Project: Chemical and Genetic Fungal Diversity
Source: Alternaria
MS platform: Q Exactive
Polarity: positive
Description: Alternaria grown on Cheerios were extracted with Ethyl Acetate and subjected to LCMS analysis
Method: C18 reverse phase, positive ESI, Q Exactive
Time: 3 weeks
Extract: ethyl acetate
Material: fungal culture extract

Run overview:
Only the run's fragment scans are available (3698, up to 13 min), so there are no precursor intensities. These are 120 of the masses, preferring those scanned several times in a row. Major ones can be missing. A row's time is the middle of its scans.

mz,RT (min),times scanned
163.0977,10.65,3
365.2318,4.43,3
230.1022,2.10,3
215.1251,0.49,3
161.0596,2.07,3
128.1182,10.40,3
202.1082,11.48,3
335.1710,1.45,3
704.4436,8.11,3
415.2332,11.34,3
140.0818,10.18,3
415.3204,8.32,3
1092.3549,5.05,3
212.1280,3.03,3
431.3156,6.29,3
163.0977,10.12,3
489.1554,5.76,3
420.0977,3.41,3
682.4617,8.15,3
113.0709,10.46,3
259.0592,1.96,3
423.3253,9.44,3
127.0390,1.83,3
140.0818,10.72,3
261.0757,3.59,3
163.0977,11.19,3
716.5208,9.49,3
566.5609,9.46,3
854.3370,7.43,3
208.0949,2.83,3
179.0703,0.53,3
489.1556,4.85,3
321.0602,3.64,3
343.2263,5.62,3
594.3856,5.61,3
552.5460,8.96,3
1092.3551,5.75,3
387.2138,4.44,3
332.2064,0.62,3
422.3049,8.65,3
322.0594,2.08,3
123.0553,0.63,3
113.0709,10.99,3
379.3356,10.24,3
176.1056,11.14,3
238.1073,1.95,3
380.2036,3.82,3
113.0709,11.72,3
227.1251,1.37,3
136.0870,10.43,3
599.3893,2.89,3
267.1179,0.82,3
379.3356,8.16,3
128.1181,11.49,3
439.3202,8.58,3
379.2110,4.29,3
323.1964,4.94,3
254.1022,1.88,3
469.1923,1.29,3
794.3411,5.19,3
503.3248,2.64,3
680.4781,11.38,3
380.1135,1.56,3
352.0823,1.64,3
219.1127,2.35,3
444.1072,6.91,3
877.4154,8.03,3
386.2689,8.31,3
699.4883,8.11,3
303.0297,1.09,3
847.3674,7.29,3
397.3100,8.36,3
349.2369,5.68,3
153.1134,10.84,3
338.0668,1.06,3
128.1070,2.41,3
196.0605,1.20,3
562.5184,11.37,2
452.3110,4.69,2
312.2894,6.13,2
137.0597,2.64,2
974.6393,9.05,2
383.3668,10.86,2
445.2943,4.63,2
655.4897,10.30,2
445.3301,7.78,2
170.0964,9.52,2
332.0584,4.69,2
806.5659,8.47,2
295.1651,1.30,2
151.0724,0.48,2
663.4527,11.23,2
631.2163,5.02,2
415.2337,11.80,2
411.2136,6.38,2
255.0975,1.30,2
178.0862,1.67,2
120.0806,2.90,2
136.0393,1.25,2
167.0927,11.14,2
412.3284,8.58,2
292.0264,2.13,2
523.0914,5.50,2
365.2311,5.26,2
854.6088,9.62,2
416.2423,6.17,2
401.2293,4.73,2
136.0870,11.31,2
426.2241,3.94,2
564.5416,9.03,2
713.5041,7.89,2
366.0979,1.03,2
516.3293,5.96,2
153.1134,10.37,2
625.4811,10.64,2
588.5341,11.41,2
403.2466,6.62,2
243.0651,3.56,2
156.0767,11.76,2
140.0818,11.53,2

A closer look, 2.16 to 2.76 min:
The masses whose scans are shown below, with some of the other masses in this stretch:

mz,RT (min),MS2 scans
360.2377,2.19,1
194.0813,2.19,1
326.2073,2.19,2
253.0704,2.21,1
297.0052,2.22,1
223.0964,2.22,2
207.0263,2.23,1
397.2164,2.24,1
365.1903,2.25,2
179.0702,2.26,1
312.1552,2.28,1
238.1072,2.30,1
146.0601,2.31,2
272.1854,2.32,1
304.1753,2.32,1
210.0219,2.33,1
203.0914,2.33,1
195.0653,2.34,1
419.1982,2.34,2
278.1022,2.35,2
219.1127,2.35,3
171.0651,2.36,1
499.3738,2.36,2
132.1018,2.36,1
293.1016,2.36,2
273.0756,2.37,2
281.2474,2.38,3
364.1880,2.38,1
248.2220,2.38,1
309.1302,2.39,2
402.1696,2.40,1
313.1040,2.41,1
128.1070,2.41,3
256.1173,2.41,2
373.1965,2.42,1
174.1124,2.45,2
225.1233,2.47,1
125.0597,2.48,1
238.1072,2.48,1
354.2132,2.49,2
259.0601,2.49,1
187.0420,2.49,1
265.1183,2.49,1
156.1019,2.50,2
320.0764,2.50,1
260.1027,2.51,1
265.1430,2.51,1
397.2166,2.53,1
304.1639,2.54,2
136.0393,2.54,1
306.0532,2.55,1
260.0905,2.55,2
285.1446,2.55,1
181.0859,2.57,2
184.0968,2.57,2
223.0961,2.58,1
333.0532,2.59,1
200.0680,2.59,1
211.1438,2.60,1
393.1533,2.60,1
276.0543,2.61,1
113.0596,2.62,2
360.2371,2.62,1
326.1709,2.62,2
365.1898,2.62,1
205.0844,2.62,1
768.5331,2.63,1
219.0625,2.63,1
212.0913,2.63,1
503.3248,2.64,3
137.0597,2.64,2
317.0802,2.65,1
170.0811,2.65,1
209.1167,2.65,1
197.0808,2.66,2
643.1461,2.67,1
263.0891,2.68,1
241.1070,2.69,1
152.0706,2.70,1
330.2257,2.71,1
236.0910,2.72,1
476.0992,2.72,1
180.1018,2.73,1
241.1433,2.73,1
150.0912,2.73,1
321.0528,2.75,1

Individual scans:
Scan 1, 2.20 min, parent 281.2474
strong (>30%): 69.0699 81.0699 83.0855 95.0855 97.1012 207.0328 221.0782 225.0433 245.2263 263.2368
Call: The ion is C18H33O2+. Class: Fatty Acyls.
Annotated peaks:
69.0699 C5H9+
81.0699 C6H9+
83.0855 C6H11+
95.0855 C7H11+
97.1012 C7H13+
245.2263 C18H29+ (loss of 2 H2O)
263.2368 C18H31O+ (loss of H2O)

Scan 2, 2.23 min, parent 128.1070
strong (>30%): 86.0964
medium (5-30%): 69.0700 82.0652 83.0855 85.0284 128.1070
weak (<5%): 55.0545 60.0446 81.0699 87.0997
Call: The ion is C7H14NO+.
Annotated peaks:
55.0545 C4H7+ (loss of C3H7NO)
69.0700 C5H9+ (loss of C2H5NO)
81.0699 C6H9+ (loss of CH5NO)
82.0652 C5H8N+ (loss of C2H6O)
83.0855 C6H11+ (loss of CH3NO)
86.0964 C5H12N+ (loss of C2H2O)
128.1070 precursor
Chance of each structure:
3-Amino-5-methylhexanoic acid, CC(C)CC(N)CC(=O)O as [M+H-H2O]+ (24%)
4-butylazetidin-2-one, CCCCC1CC(=O)N1 as [M+H]+ (5%)
3-Amino-4-methylhexanoic acid, CCC(C)C(N)CC(=O)O as [M+H-H2O]+ (4%)
4-(2-methylpropyl)azetidin-2-one, CC(C)CC1CC(=O)N1 as [M+H]+ (3%)
something else (64%)

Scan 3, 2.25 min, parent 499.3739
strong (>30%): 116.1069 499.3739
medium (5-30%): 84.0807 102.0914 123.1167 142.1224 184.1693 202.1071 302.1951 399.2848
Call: Ion C27H51N2O6+, likely [M+H]+ of C27H50N2O6; structure open.
Annotated peaks:
84.0807 C5H10N+
102.0914 C5H12NO+
116.1069 C6H14NO+
123.1167 C9H15+
142.1224 C8H16NO+
184.1693 C11H22NO+
202.1071 C9H16NO4+
302.1951 C15H28NO5+
399.2848 C21H39N2O5+
499.3739 precursor

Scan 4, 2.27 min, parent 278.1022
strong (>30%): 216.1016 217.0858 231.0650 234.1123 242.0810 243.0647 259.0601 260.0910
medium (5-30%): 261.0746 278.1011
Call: The ion is C14H16NO5+.
Annotated peaks:
216.1016 C13H14NO2+ (loss of CH2O3)
217.0858 C13H13O3+ (loss of CH3NO2)
231.0650 C13H11O4+ (loss of CH5NO)
234.1123 C13H16NO3+ (loss of CO2)
242.0810 C14H12NO3+ (loss of 2 H2O)
243.0647 C14H11O4+ (loss of H2O + NH3)
260.0910 C14H14NO4+ (loss of H2O)
261.0746 C14H13O5+ (loss of NH3)
278.1011 precursor

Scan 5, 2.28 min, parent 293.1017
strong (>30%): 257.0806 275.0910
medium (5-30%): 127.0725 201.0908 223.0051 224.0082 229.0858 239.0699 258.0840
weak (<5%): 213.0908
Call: Level 3: C15H16O6 | [M+H]+ | Altenuene or isomer | O(C)c1cc(O)c2c(c1)C1=CC(O)C(O)CC1(C)OC2=O. Compound class: Organoheterocyclic compounds > Benzopyrans.
Annotated peaks:
201.0908 C13H13O2+ (loss of C2H4O4)
213.0908 C14H13O2+ (loss of CH4O4)
229.0858 C14H13O3+ (loss of CH2O2 + H2O)
239.0699 C15H11O3+ (loss of 3 H2O)
257.0806 C15H13O4+ (loss of 2 H2O)
275.0910 C15H15O5+ (loss of H2O)

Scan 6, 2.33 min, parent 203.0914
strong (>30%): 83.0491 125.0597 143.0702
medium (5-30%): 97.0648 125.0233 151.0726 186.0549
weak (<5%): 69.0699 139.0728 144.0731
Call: Ion C9H15O5+, likely [M+H]+ of C9H14O5; structure open.
Annotated peaks:
83.0491 C5H7O+
97.0648 C6H9O+
125.0233 C6H5O3+
125.0597 C7H9O2+ (loss of C2H6O3)
143.0702 C7H11O3+ (loss of C2H4O2)

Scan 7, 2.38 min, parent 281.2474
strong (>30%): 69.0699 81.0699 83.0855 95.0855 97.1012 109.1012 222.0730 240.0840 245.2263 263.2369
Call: The ion is C18H33O2+. Class: Fatty Acyls.
Annotated peaks:
69.0699 C5H9+
81.0699 C6H9+
83.0855 C6H11+
95.0855 C7H11+
97.1012 C7H13+
109.1012 C8H13+
245.2263 C18H29+ (loss of 2 H2O)
263.2369 C18H31O+ (loss of H2O)

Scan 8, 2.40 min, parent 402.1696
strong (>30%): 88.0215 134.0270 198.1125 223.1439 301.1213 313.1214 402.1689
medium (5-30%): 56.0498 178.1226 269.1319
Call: Ion C17H28N3O6S+, likely [M+H]+ of C17H27N3O6S; structure open. Class: Carboxylic acids and derivatives.
Annotated peaks:
56.0498 C3H6N+
88.0215 C3H6NS+
134.0270 C4H8NO2S+
178.1226 C11H16NO+
198.1125 C10H16NO3+
223.1439 C12H19N2O2+
269.1319 C13H21N2O2S+
301.1213 C13H21N2O4S+
313.1214 C14H21N2O4S+ (loss of C3H7NO2)
402.1689 precursor

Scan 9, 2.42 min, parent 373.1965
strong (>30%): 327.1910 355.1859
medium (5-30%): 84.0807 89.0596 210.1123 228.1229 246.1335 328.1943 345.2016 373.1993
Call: Ion C17H29N2O7+, likely [M+H]+ of C17H28N2O7; structure open.
Annotated peaks:
84.0807 C5H10N+
89.0596 C4H9O2+
210.1123 C11H16NO3+
228.1229 C11H18NO4+
246.1335 C11H20NO5+
327.1910 C16H27N2O5+ (loss of CH2O2)
345.2016 C16H29N2O6+ (loss of CO)
355.1859 C17H27N2O6+ (loss of H2O)
373.1993 precursor

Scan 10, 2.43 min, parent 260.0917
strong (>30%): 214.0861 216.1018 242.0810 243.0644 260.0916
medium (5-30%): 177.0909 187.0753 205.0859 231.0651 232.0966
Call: The ion is C14H14NO4+.
Annotated peaks:
177.0909 C11H13O2+ (loss of C3HNO2)
187.0753 C12H11O2+ (loss of C2H3NO2)
205.0859 C12H13O3+ (loss of C2HNO)
214.0861 C13H12NO2+ (loss of CH2O2)
216.1018 C13H14NO2+ (loss of CO2)
231.0651 C13H11O4+ (loss of CH3N)
232.0966 C13H14NO3+ (loss of CO)
242.0810 C14H12NO3+ (loss of H2O)
243.0644 C14H11O4+ (loss of NH3)
260.0916 precursor

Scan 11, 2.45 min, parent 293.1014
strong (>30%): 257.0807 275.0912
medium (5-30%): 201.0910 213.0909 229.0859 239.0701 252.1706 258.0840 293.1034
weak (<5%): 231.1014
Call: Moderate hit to Altenuene, COc1cc(O)c2c(c1)C1=CC(O)C(O)CC1(C)OC2=O; C15H16O6 as [M+H]+. The formula is firmer than the structure. (Organoheterocyclic compounds > Benzopyrans).
Annotated peaks:
201.0910 C13H13O2+ (loss of C2H4O4)
213.0909 C14H13O2+ (loss of CH4O4)
229.0859 C14H13O3+ (loss of CH2O2 + H2O)
231.1014 C14H15O3+ (loss of CH2O3)
239.0701 C15H11O3+ (loss of 3 H2O)
257.0807 C15H13O4+ (loss of 2 H2O)
275.0912 C15H15O5+ (loss of H2O)
293.1034 precursor

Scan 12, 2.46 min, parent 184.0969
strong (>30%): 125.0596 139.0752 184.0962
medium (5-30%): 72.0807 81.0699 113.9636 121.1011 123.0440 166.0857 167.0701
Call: The ion is C9H14NO3+.
Annotated peaks:
72.0807 C4H10N+
81.0699 C6H9+
123.0440 C7H7O2+ (loss of C2H7NO)
125.0596 C7H9O2+ (loss of C2H5NO)
139.0752 C8H11O2+ (loss of CH3NO)
166.0857 C9H12NO2+ (loss of H2O)
167.0701 C9H11O3+ (loss of NH3)
184.0962 precursor

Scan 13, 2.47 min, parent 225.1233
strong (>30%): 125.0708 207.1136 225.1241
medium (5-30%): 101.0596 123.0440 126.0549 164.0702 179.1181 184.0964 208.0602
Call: Best ion formula, uncertain: C11H17N2O3+.
Annotated peaks:
101.0596 C5H9O2+
123.0440 C7H7O2+
125.0708 C6H9N2O+
126.0549 C6H8NO2+ (loss of C5H9NO)
164.0702 C9H10NO2+ (loss of C2H7NO)
179.1181 C10H15N2O+ (loss of CH2O2)
184.0964 C9H14NO3+ (loss of C2H3N)
207.1136 C11H15N2O2+ (loss of H2O)
225.1241 precursor

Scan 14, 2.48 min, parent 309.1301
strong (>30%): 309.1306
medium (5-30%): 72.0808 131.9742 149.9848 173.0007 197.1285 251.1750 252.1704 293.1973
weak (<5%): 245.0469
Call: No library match. Formula: undetermined. By mass alone: 72.0808 C4H10N+.

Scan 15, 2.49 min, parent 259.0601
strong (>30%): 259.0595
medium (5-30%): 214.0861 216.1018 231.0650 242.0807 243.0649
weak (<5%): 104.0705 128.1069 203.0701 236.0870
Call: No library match. Formula: undetermined. Losses from the precursor: CO to 231.0650. By mass alone: 104.0705 C4H10NO2+.

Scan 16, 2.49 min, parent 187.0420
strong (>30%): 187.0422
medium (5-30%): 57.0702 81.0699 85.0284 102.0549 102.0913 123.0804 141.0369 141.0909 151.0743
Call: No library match. Formula: undetermined. Losses from the precursor: CH2O2 to 141.0369. By mass alone: 123.0804 C8H11O+, 85.0284 C4H5O2+, 81.0699 C6H9+, 57.0702 C4H9+.

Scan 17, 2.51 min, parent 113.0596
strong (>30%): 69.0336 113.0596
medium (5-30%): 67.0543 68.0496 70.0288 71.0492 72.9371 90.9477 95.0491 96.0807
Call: The ion is C6H9O2+.
Annotated peaks:
67.0543 C5H7+ (loss of CH2O2)
69.0336 C4H5O+ (loss of C2H4O)
71.0492 C4H7O+ (loss of C2H2O)
95.0491 C6H7O+ (loss of H2O)
113.0596 precursor
Chance of each structure for C6H10O3 [M+H-H2O]+:
(Hydroxyethyl)methacrylate, C=C(C)C(=O)OCCO (37%)
something else (63%)

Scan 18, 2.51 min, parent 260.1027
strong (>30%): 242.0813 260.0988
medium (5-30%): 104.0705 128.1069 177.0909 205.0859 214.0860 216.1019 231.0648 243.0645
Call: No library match. Formula: undetermined. By mass alone: 128.1069 C7H14NO+, 104.0705 C4H10NO2+.

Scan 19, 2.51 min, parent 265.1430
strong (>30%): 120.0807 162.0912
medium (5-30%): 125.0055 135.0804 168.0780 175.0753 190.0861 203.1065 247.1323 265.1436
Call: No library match. Formula: undetermined. Losses from the precursor: H2O to 247.1323. By mass alone: 135.0804 C9H11O+, 120.0807 C8H10N+.

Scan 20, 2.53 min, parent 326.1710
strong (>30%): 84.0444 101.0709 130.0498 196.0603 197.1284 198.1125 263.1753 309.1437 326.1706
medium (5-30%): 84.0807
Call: The ion is C15H24N3O5+. Class: Carboxylic acids and derivatives.
Annotated peaks:
84.0444 C4H6NO+
84.0807 C5H10N+
101.0709 C4H9N2O+
130.0498 C5H8NO3+
196.0603 C9H10NO4+
197.1284 C10H17N2O2+
198.1125 C10H16NO3+
309.1437 C15H21N2O5+ (loss of NH3)
326.1706 precursor

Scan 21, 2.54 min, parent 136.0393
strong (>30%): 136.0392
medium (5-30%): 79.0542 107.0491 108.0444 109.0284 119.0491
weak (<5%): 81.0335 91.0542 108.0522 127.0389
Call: The ion is C7H6NO2+.

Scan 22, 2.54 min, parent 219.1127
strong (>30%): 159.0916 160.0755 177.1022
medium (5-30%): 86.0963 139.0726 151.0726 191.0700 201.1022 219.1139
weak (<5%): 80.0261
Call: Ion C12H15N2O2+, likely [M+H]+ of C12H14N2O2; structure open. Class: Indoles and derivatives.
Annotated peaks:
159.0916 C10H11N2+ (loss of C2H4O2)
160.0755 C10H10NO+ (loss of C2H5NO)
177.1022 C10H13N2O+ (loss of C2H2O)
201.1022 C12H13N2O+ (loss of H2O)
219.1139 precursor

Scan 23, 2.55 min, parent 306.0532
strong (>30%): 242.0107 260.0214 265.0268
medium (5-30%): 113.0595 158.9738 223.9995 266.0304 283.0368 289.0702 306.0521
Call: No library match. Formula: undetermined. By mass alone: 113.0595 C6H9O2+.

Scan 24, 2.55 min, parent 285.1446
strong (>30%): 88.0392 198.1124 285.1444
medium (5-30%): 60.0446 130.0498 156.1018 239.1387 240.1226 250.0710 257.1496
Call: The ion is C13H21N2O5+. Class: Carboxylic acids and derivatives.
Annotated peaks:
60.0446 C2H6NO+
88.0392 C3H6NO2+
130.0498 C5H8NO3+
156.1018 C8H14NO2+
198.1124 C10H16NO3+ (loss of C3H5NO2)
239.1387 C12H19N2O3+ (loss of CH2O2)
240.1226 C12H18NO4+ (loss of CH3NO)
257.1496 C12H21N2O4+ (loss of CO)
285.1444 precursor

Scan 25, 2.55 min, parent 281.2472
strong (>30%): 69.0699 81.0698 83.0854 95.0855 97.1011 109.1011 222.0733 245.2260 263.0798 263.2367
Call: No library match. Formula: undetermined. Losses from the precursor: H2O to 263.2367, 2 H2O to 245.2260. By mass alone: 109.1011 C8H13+, 97.1011 C7H13+, 95.0855 C7H11+, 83.0854 C6H11+, 81.0698 C6H9+, 69.0699 C5H9+.

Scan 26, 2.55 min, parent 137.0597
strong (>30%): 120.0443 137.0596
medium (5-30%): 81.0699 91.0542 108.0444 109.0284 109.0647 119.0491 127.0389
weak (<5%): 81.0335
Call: The ion is C8H9O2+.

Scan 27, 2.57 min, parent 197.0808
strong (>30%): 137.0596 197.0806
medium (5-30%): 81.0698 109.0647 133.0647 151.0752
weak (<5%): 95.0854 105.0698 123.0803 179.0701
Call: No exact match. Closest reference: Terrein, CCCC1CC(=O)C(=O)C1=O ([M+H]+ 155.0703), shifted by +42.0106 (+C2H2O). Formula C10H12O4, [M+H]+. Suggests an acetyl group added. The formula is firmer than the structure.
Annotated peaks:
81.0698 C6H9+
109.0647 C7H9O+ (loss of C3H4O3)
123.0803 C8H11O+ (loss of C2H2O3)
133.0647 C9H9O+ (loss of CH2O2 + H2O)
137.0596 C8H9O2+ (loss of C2H4O2)
151.0752 C9H11O2+ (loss of CH2O2)
179.0701 C10H11O3+ (loss of H2O)
197.0806 precursor

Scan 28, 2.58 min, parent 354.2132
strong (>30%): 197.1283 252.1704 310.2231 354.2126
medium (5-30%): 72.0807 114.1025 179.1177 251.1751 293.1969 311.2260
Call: Best ion formula, uncertain: C16H28N5O4+.
Annotated peaks:
72.0807 C4H10N+
114.1025 C5H12N3+
179.1177 C10H15N2O+
197.1283 C10H17N2O2+
251.1751 C14H23N2O2+
252.1704 C13H22N3O2+
293.1969 C15H25N4O2+ (loss of CH3NO2)
310.2231 C15H28N5O2+ (loss of CO2)
354.2126 precursor

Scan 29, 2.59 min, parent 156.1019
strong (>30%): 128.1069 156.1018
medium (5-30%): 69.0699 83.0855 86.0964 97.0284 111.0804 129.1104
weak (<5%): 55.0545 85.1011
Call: Ion C8H14NO2+, likely [M+H]+ of C8H13NO2; structure open.
Annotated peaks:
69.0699 C5H9+ (loss of C3H5NO2)
83.0855 C6H11+ (loss of C2H3NO2)
85.1011 C6H13+ (loss of C2HNO2)
86.0964 C5H12N+ (loss of C3H2O2)
97.0284 C5H5O2+ (loss of C3H9N)
111.0804 C7H11O+ (loss of CH3NO)
128.1069 C7H14NO+ (loss of CO)
156.1018 precursor
Chance of each structure for C8H13NO2 [M+H]+:
Bemegride, CCC1(C)CC(=O)NC(=O)C1 (9%)
3-hydroxy-2-(2-methylpropyl)-1,2-dihydropyrrol-5-one, CC(C)CC1NC(=O)C=C1O (9%)
3-butan-2-ylpyrrolidine-2,5-dione, CCC(C)C1CC(=O)NC1=O (9%)
something else (73%)

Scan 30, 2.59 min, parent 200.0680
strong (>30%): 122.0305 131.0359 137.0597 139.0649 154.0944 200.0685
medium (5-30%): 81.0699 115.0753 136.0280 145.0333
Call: The ion is C10H11NNaO2+. Another ion of the same compound would help confirm this.

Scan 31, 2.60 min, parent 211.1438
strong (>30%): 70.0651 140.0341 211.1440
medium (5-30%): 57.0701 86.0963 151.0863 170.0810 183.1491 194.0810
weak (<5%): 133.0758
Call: Ion C11H19N2O2+, likely [M+H]+ of C11H18N2O2; structure open.
Annotated peaks:
57.0701 C4H9+
70.0651 C4H8N+
86.0963 C5H12N+
133.0758 C8H9N2+
151.0863 C8H11N2O+ (loss of C3H8O)
183.1491 C10H19N2O+ (loss of CO)
211.1440 precursor
Chance of each structure for C11H18N2O2 [M+H]+:
Cyclo(proline-leucine), CC(C)CC1NC(=O)C2CCCN2C1=O (12%)
something else (88%)

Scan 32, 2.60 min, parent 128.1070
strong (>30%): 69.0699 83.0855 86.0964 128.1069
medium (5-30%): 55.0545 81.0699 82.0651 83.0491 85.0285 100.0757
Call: The ion is C7H14NO+.
Annotated peaks:
55.0545 C4H7+ (loss of C3H7NO)
69.0699 C5H9+ (loss of C2H5NO)
81.0699 C6H9+ (loss of CH5NO)
82.0651 C5H8N+ (loss of C2H6O)
83.0491 C5H7O+ (loss of C2H7N)
83.0855 C6H11+ (loss of CH3NO)
86.0964 C5H12N+ (loss of C2H2O)
100.0757 C5H10NO+ (loss of C2H4)
128.1069 precursor
Chance of each structure:
3-Amino-5-methylhexanoic acid, CC(C)CC(N)CC(=O)O as [M+H-H2O]+ (24%)
4-butylazetidin-2-one, CCCCC1CC(=O)N1 as [M+H]+ (5%)
3-Amino-4-methylhexanoic acid, CCC(C)C(N)CC(=O)O as [M+H-H2O]+ (4%)
4-(2-methylpropyl)azetidin-2-one, CC(C)CC1CC(=O)N1 as [M+H]+ (3%)
something else (64%)

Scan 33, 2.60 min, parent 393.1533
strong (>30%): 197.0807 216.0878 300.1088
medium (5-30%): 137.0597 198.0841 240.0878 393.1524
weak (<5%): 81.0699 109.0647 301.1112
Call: Best ion formula, uncertain: C20H25O8+. This scan alone may not settle the call.
Annotated peaks:
81.0699 C6H9+
109.0647 C7H9O+
137.0597 C8H9O2+
197.0807 C10H13O4+
393.1524 precursor

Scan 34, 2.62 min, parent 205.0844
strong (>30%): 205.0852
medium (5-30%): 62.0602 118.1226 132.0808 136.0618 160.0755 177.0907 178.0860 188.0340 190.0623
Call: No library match. Formula: undetermined. Losses from the precursor: CO to 177.0907. By mass alone: 136.0618 C5H6N5+, 132.0808 C9H10N+, 62.0602 C2H8NO+.

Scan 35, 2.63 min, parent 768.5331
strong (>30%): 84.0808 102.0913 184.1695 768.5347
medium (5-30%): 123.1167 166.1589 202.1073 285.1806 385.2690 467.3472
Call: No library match. Formula: undetermined. By mass alone: 166.1589 C11H20N+, 123.1167 C9H15+, 102.0913 C5H12NO+, 84.0808 C5H10N+.

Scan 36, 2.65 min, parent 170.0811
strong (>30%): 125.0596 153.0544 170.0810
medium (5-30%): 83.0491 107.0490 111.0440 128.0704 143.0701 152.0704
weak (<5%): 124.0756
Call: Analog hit: Phenylglycine | NC(C(=O)O)c1ccccc1 | [M+H]+ | delta +18.0106 | +H2O. That gives C8H12NO3+. Treat the relationship as a lead only.
Annotated peaks:
107.0490 C7H7O+ (loss of CH5NO2)
124.0756 C7H10NO+ (loss of CH2O2)
125.0596 C7H9O2+ (loss of CH3NO)
143.0701 C7H11O3+ (loss of HCN)
152.0704 C8H10NO2+ (loss of H2O)
153.0544 C8H9O3+ (loss of NH3)
170.0810 precursor

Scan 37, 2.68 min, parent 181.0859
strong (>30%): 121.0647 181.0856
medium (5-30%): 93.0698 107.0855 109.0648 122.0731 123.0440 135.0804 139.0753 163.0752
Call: The ion is C10H13O3+.
Annotated peaks:
93.0698 C7H9+ (loss of C3H4O3)
107.0855 C8H11+ (loss of C2H2O3)
109.0648 C7H9O+ (loss of C3H4O2)
121.0647 C8H9O+ (loss of C2H4O2)
122.0731 C8H10O+•
123.0440 C7H7O2+ (loss of C3H6O)
135.0804 C9H11O+ (loss of CH2O2)
139.0753 C8H11O2+ (loss of C2H2O)
163.0752 C10H11O2+ (loss of H2O)
181.0856 precursor

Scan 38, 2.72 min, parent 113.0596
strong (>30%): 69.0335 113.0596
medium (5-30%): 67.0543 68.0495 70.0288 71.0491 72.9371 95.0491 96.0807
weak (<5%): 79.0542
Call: The ion is C6H9O2+.
Annotated peaks:
67.0543 C5H7+ (loss of CH2O2)
69.0335 C4H5O+ (loss of C2H4O)
71.0491 C4H7O+ (loss of C2H2O)
95.0491 C6H7O+ (loss of H2O)
113.0596 precursor
Chance of each structure for C6H10O3 [M+H-H2O]+:
(Hydroxyethyl)methacrylate, C=C(C)C(=O)OCCO (14%)
something else (86%)

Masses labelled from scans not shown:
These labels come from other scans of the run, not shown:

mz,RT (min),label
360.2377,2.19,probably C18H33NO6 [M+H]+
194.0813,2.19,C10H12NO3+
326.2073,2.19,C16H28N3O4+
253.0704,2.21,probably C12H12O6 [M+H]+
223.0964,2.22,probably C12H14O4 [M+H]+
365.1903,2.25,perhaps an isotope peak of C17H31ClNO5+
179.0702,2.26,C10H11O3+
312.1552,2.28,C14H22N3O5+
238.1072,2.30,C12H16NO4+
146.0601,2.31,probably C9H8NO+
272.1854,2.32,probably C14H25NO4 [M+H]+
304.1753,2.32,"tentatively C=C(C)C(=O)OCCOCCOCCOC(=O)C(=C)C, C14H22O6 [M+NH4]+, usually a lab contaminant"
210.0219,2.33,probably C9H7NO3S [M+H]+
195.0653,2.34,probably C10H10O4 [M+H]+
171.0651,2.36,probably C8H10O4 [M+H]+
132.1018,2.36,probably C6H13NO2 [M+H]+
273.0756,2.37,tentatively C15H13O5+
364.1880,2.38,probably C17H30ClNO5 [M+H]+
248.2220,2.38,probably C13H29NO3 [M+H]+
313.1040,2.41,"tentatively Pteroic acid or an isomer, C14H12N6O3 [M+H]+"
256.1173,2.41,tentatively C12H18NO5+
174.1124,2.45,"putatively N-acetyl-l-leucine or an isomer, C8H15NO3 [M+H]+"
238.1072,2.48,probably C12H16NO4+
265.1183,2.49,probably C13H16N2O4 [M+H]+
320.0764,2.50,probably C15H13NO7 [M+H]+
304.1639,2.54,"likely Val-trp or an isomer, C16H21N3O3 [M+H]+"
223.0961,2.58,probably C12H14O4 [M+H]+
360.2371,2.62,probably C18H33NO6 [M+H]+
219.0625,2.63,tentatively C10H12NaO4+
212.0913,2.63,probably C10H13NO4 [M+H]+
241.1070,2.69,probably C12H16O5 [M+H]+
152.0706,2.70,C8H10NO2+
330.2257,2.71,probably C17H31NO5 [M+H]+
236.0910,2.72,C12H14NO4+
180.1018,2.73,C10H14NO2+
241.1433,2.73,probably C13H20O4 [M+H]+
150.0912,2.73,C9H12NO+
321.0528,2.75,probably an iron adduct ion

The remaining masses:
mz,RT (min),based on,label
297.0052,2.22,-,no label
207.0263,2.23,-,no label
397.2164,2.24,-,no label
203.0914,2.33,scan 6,probably C9H14O5 [M+H]+
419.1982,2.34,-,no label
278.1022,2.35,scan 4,C14H16NO5+
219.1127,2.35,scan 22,probably C12H14N2O2 [M+H]+
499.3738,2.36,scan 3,probably C27H50N2O6 [M+H]+
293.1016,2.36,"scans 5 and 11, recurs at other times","tentatively Altenuene or an isomer, C15H16O6 [M+H]+ (perhaps background, or a peak's tail)"
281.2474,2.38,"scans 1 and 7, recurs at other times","C18H33O2+ (perhaps background, or a peak's tail)"
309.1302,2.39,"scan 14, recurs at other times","no label (perhaps background, or a peak's tail)"
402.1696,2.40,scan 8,probably C17H27N3O6S [M+H]+
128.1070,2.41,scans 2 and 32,C7H14NO+
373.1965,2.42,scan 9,probably C17H28N2O7 [M+H]+
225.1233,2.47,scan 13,tentatively C11H17N2O3+
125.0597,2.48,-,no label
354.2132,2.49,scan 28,tentatively C16H28N5O4+
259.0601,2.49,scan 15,no label
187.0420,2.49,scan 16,no label
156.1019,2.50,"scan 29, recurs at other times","probably C8H13NO2 [M+H]+ (perhaps background, or a peak's tail)"
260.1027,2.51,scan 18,no label
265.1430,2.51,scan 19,no label
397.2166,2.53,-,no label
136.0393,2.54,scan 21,probably C7H6NO2+
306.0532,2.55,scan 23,no label
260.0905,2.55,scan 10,C14H14NO4+
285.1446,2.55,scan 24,C13H21N2O5+
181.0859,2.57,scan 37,C10H13O3+
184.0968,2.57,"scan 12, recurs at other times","C9H14NO3+ (perhaps background, or a peak's tail)"
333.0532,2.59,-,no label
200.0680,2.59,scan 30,probably C10H11NNaO2+
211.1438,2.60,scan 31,probably C11H18N2O2 [M+H]+
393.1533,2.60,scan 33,tentatively C20H25O8+
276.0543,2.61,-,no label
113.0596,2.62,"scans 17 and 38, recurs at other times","C6H9O2+ (perhaps background, or a peak's tail)"
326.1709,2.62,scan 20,C15H24N3O5+
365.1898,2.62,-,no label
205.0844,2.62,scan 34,no label
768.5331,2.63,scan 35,no label
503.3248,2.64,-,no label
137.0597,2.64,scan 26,probably C8H9O2+
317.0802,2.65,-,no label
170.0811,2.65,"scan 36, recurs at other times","C8H12NO3+ (perhaps background, or a peak's tail)"
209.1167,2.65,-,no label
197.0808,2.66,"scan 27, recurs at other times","probably C10H12O4 [M+H]+ (perhaps background, or a peak's tail)"
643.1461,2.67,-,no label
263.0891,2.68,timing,probably [M+Na]+ of the molecule that gives 241.1070 (C12H16O5)
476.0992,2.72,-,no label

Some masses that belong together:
- At 2.69 min, 2 masses probably come from one molecule, C12H16O5: 241.1070 [M+H]+ and 263.0891 [M+Na]+.